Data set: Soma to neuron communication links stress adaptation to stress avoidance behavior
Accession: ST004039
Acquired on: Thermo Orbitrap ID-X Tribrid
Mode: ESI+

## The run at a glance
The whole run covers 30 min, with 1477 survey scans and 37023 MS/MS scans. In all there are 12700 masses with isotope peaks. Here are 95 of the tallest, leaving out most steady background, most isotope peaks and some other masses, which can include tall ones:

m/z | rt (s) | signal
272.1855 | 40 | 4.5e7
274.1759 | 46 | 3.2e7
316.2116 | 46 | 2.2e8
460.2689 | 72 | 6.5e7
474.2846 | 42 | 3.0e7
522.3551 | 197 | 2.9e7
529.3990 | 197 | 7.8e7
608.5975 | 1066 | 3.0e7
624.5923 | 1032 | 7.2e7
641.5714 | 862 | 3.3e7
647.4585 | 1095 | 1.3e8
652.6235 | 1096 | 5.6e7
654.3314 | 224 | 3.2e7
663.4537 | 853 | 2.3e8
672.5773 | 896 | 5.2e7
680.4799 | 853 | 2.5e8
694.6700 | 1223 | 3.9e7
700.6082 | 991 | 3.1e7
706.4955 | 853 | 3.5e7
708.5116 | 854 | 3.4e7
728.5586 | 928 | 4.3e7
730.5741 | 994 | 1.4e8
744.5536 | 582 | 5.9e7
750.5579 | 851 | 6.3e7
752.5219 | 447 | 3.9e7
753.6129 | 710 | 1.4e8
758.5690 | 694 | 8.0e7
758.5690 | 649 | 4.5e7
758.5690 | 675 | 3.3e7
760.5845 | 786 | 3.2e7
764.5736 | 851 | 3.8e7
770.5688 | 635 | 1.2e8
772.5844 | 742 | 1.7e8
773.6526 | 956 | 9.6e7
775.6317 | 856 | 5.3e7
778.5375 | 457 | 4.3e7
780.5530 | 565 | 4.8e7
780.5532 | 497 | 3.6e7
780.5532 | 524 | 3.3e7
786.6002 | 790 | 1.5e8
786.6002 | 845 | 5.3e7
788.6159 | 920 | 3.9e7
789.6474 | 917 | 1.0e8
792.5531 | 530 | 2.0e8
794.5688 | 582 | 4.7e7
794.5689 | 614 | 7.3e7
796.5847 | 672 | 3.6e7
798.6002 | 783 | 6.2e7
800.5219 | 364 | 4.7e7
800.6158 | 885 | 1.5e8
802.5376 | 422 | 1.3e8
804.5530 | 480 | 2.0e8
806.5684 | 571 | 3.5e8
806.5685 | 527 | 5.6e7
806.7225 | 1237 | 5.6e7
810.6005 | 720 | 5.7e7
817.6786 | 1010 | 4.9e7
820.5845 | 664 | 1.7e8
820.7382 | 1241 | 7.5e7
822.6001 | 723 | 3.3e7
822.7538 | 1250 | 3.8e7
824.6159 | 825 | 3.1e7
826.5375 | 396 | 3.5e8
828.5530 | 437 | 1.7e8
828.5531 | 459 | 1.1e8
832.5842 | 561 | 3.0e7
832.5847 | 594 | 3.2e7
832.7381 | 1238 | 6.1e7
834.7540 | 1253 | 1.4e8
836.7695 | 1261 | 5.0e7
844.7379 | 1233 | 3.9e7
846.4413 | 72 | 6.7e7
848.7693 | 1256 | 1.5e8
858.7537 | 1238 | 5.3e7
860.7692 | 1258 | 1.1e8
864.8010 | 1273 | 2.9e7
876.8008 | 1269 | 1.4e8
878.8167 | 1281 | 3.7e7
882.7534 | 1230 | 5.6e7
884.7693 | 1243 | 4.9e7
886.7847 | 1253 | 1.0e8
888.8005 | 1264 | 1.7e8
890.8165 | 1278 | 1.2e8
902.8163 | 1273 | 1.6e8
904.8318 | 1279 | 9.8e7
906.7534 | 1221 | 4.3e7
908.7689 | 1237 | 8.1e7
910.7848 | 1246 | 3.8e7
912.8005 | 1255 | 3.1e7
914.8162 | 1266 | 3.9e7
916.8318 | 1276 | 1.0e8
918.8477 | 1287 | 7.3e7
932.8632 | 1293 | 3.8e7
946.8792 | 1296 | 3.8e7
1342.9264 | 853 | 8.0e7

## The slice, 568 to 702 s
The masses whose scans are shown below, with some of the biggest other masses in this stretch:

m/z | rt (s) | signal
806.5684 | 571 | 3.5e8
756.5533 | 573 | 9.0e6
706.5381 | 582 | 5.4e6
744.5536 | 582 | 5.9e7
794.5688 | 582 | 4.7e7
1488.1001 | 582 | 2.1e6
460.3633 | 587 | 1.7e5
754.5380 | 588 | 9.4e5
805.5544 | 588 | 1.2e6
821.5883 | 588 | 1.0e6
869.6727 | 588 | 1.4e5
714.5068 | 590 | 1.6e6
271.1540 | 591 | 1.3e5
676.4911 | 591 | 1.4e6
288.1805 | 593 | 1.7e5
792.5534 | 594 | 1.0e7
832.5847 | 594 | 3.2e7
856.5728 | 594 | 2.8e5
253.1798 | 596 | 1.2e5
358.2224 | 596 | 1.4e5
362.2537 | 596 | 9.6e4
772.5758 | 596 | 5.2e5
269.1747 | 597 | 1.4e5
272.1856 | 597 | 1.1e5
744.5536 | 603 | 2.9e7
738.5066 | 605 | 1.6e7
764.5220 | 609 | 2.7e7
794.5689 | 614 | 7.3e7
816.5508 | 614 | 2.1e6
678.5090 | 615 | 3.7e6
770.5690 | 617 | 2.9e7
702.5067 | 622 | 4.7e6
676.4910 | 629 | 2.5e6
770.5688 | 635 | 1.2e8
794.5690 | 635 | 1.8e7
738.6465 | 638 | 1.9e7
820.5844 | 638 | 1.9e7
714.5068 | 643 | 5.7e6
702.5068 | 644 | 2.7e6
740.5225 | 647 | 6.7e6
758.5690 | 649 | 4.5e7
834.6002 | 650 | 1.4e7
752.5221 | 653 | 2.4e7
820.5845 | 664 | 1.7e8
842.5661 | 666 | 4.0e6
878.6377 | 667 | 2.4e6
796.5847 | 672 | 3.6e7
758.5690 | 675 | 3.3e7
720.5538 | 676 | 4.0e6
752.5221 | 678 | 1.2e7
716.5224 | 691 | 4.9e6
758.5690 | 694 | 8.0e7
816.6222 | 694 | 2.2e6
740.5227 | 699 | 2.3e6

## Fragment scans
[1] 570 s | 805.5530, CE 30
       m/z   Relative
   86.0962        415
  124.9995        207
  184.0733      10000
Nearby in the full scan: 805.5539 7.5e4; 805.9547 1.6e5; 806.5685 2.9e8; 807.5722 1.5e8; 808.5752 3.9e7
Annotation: Ion formula probably C44H80NNaO8P+. What was isolated is the M+1 isotope of that ion. The spectrum may be mixed.

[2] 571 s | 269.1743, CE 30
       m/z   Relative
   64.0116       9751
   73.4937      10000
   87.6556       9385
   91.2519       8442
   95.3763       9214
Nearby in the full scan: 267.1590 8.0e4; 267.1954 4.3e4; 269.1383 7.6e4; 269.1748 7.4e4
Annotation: Ion formula probably C15H25O4+. This scan alone may not settle the call. Much of the strong signal is not assigned to this ion. The spectrum may be mixed.

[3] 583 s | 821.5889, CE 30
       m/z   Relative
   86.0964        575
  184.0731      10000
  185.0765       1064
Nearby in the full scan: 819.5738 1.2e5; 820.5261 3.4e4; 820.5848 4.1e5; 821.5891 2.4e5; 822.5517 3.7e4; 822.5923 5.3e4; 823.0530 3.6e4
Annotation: Ion formula probably C47H83NO8P+.

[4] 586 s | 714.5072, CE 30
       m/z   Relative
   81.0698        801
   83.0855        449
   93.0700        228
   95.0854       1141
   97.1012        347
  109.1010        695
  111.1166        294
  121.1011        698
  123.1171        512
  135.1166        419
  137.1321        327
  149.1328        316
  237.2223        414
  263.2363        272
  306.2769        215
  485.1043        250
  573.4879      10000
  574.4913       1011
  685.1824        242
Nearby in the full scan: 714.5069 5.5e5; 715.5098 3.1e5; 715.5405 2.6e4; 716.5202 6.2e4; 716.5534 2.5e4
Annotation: Lipid: PE 34:3 (C39H72NO8P, [M+H]+). Only the total of carbons and double bonds is known.
Fragment ions:
m/z 81.0698 C6H9+
m/z 83.0855 C6H11+
m/z 95.0854 C7H11+
m/z 109.1010 C8H13+
m/z 121.1011 C9H13+
m/z 123.1171 C9H15+
m/z 135.1166 C10H15+
m/z 573.4879 C37H65O4+

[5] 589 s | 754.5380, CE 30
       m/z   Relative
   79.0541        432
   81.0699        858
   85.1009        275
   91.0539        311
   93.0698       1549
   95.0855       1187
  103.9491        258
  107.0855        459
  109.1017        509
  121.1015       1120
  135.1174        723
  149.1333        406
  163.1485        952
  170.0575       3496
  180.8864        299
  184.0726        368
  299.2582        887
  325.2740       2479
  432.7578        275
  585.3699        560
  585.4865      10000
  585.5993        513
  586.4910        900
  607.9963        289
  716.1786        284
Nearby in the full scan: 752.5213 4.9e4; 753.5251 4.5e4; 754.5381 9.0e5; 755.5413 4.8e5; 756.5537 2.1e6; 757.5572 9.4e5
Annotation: Likely formula C42H76NO8P ([M+H]+, ion C42H77NO8P+). Class: Glycerophospholipids.
Structure candidates for C42H76NO8P [M+H]+, most likely first:
CCC=CCC=CCC=CCC=CCCCCCCC(=O)OCC(COP(=O)(O)OCCN(C)C)OC(=O)CCCCCCCCCCCCCC 0.07
CCCCCC=CCC=CCC=CCCCCC(=O)OCC(COP(=O)(O)OCCN(C)C)OC(=O)CCCCCCCC=CCCCCCCC (in silico) 0.05
CCC=CCC=CCC=CCC=CCCCCCCC(=O)OC(COC(=O)CCCCCCCCCCCCCC)COP(=O)(O)OCCN(C)C 0.05
CCCCCC=CCC=CCC=CCCCCC(=O)OC(COC(=O)CCCCCCCC=CCCCCCCC)COP(=O)(O)OCCN(C)C (in silico) 0.03
not listed 0.80
Fragment ions:
m/z 79.0541 C6H7+
m/z 81.0699 C6H9+
m/z 93.0698 C7H9+
m/z 95.0855 C7H11+
m/z 107.0855 C8H11+
m/z 109.1017 C8H13+
m/z 121.1015 C9H13+
m/z 135.1174 C10H15+
m/z 163.1485 C12H19+
m/z 170.0575 C4H13NO4P+
m/z 299.2582 C18H35O3+
m/z 325.2740 C20H37O3+
m/z 585.4865 C38H65O4+

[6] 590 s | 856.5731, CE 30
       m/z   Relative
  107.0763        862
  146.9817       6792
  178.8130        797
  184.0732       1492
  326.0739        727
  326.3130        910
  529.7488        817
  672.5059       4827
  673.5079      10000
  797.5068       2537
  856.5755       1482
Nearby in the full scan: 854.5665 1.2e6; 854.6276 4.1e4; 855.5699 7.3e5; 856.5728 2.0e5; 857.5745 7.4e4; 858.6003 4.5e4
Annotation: Ion formula probably C48H82NNaO8P+. What was isolated is the M+2 isotope of that ion.

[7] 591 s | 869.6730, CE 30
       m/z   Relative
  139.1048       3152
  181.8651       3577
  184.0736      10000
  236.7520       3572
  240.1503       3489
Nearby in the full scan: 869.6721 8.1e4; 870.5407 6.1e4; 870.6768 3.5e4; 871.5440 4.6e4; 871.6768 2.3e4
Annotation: Ion formula probably C49H94N2O8P+.
Fragment ions:
m/z 184.0736 C5H15NO4P+

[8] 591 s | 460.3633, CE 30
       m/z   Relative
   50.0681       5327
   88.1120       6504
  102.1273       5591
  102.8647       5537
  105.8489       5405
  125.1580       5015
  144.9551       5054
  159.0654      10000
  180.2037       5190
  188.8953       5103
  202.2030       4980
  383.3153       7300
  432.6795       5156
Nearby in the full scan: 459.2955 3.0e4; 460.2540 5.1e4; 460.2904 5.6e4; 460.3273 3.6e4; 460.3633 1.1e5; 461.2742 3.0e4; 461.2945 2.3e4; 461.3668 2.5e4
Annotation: The ion is C25H50NO6+. This scan alone may not settle the call. Much of the strong signal is not assigned to this ion. The spectrum may be mixed.

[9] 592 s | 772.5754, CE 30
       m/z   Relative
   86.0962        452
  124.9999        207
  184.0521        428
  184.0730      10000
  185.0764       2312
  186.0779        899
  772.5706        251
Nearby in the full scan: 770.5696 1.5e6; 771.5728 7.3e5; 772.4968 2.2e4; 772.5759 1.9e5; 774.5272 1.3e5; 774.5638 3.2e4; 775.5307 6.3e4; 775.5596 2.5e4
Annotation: Ion formula probably C43H81NO8P+.

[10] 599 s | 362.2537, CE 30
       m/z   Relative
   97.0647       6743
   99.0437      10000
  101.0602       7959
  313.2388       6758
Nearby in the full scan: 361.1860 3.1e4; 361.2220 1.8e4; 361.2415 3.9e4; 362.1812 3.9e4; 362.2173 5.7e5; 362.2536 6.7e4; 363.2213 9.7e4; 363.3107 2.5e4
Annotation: Ion formula probably C18H36NO6+. This scan alone may not settle the call. The spectrum may be mixed.
Fragment ions:
m/z 97.0647 C6H9O+
m/z 99.0437 C5H7O2+
m/z 101.0602 C5H9O2+

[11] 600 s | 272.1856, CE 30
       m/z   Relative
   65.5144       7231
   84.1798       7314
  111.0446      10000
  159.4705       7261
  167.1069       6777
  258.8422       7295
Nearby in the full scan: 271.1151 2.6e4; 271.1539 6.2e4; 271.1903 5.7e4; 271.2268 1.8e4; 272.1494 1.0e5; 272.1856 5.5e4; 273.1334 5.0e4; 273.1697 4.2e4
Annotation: Ion formula probably C14H26NO4+. Another ion of the same compound would help confirm this. Much of the strong signal is not assigned to this ion. The spectrum may be mixed.

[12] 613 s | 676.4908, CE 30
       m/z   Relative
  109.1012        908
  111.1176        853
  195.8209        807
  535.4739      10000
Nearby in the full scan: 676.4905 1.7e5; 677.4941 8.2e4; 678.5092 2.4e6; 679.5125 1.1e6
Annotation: The ion is C36H71NO8P+.

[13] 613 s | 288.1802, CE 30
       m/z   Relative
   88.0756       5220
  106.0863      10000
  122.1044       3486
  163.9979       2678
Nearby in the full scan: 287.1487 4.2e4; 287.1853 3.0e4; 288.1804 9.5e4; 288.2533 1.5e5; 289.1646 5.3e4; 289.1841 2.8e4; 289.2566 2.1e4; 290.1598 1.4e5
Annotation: Ion formula probably C14H26NO5+. The spectrum may be mixed.
Fragment ions:
m/z 88.0756 C4H10NO+
m/z 106.0863 C4H12NO2+

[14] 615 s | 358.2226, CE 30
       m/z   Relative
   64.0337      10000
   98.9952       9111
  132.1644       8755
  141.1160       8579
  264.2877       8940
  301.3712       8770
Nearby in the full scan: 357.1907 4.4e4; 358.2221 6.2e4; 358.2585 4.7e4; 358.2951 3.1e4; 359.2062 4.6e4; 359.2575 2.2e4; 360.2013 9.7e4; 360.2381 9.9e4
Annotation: Ion formula probably C18H32NO6+. Another ion of the same compound would help confirm this. Much of the strong signal is not assigned to this ion. The spectrum may be mixed.

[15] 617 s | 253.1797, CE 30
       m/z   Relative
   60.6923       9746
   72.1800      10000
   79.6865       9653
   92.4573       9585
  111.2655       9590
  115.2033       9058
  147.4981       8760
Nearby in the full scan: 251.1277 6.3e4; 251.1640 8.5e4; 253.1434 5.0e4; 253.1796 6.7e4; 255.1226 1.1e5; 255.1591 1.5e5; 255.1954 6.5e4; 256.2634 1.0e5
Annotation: Ion formula probably C15H25O3+. This scan alone may not settle the call. Much of the strong signal is not assigned to this ion.

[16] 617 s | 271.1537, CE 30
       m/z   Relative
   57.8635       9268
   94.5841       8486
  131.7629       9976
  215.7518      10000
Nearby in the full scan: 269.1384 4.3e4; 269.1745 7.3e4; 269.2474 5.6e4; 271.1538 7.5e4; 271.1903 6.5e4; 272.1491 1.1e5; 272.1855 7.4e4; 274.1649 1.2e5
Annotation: Ion formula probably C14H23O5+. Another ion of the same compound would help confirm this. Much of the strong signal is not assigned to this ion.

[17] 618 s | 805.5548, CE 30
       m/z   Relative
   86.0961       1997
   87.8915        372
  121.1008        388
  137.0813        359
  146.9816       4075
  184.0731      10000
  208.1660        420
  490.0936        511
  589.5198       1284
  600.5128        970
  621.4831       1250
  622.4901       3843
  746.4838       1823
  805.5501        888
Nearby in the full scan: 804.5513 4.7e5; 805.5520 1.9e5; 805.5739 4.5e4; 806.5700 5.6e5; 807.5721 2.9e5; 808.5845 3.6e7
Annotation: The ion is C44H80NNaO8P+. Class: Glycerophospholipids. What was isolated is the M+1 isotope of that ion.

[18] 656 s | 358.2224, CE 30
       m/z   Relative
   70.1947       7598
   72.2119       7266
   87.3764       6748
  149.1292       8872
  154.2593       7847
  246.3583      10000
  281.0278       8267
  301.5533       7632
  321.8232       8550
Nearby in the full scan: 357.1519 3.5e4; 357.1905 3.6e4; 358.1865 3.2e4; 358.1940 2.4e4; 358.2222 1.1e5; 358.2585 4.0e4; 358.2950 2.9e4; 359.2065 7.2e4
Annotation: Ion formula probably C18H32NO6+. Another ion of the same compound would help confirm this. Much of the strong signal is not assigned to this ion. The spectrum may be mixed.

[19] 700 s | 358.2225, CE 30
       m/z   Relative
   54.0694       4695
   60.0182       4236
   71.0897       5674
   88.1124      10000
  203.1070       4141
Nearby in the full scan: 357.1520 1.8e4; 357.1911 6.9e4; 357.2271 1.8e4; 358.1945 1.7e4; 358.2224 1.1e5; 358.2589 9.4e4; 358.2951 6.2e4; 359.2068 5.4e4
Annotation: Ion formula probably C18H32NO6+. Another ion of the same compound would help confirm this. Much of the strong signal is not assigned to this ion. The spectrum may be mixed.

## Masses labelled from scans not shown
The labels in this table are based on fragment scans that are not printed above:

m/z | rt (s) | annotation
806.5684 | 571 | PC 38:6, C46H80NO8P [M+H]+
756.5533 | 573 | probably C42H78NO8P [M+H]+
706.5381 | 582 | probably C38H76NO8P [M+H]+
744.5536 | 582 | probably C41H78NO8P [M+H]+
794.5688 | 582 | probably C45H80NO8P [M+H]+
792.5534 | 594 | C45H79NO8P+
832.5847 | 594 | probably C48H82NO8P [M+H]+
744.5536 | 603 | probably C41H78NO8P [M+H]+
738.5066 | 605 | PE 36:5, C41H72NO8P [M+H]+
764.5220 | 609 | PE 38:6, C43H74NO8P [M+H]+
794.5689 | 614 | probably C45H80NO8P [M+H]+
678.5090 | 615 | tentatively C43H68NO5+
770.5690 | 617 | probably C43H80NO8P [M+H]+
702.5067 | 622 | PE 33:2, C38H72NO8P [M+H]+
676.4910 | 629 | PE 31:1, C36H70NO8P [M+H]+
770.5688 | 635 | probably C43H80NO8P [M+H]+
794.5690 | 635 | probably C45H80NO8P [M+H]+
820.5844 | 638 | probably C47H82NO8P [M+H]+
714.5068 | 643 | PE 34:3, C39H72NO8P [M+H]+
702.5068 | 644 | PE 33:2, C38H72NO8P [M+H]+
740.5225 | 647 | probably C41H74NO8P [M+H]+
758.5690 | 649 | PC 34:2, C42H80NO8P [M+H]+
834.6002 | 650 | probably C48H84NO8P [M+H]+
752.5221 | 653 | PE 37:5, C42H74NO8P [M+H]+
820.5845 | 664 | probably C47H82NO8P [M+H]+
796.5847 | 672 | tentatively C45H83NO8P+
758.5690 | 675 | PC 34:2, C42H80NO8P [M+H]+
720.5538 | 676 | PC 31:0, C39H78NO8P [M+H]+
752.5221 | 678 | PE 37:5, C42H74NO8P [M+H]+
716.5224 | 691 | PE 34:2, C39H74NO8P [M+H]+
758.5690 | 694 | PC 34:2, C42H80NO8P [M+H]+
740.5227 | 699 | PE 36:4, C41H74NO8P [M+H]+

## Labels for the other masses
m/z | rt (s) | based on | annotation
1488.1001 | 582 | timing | probably [2M+H]+ of the molecule that gives 744.5536 (C41H78NO8P)
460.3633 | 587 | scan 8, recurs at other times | probably C25H50NO6+ (the spectrum may be mixed) (perhaps background, or a peak's tail)
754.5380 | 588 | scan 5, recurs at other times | probably C42H76NO8P [M+H]+ (perhaps background, or a peak's tail)
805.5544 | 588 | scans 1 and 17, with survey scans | probably an isotope peak of 804.5510
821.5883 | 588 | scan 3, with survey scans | probably an isotope peak of 820.5850
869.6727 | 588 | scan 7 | tentatively C49H94N2O8P+
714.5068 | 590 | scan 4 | PE 34:3, C39H72NO8P [M+H]+
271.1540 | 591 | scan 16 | tentatively C14H23O5+ (the spectrum may be mixed)
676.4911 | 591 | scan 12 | probably C36H71NO8P+
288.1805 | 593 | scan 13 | tentatively C14H26NO5+ (the spectrum may be mixed)
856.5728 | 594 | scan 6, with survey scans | probably an isotope peak of 854.5665
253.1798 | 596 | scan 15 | tentatively C15H25O3+ (the spectrum may be mixed)
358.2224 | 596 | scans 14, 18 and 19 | tentatively C18H32NO6+ (the spectrum may be mixed)
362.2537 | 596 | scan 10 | tentatively C18H36NO6+ (the spectrum may be mixed)
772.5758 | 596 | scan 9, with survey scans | probably an isotope peak of 770.5694
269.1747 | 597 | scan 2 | tentatively C15H25O4+ (the spectrum may be mixed)
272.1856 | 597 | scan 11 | tentatively C14H26NO4+ (the spectrum may be mixed)
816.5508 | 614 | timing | probably [M+Na]+ of the molecule that gives 794.5689 (C45H80NO8P)
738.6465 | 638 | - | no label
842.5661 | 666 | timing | probably [M+Na]+ of the molecule that gives 820.5845 (C47H82NO8P)
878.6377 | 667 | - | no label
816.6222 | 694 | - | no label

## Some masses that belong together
- At 582 s, 2 masses probably come from one molecule, C41H78NO8P: 744.5536 [M+H]+ and 1488.1001 [2M+H]+.
- At 614 s, 2 masses probably come from one molecule, C45H80NO8P: 794.5689 [M+H]+ and 816.5508 [M+Na]+.
- At 664 s, 2 masses probably come from one molecule, C47H82NO8P: 820.5845 [M+H]+ and 842.5661 [M+Na]+.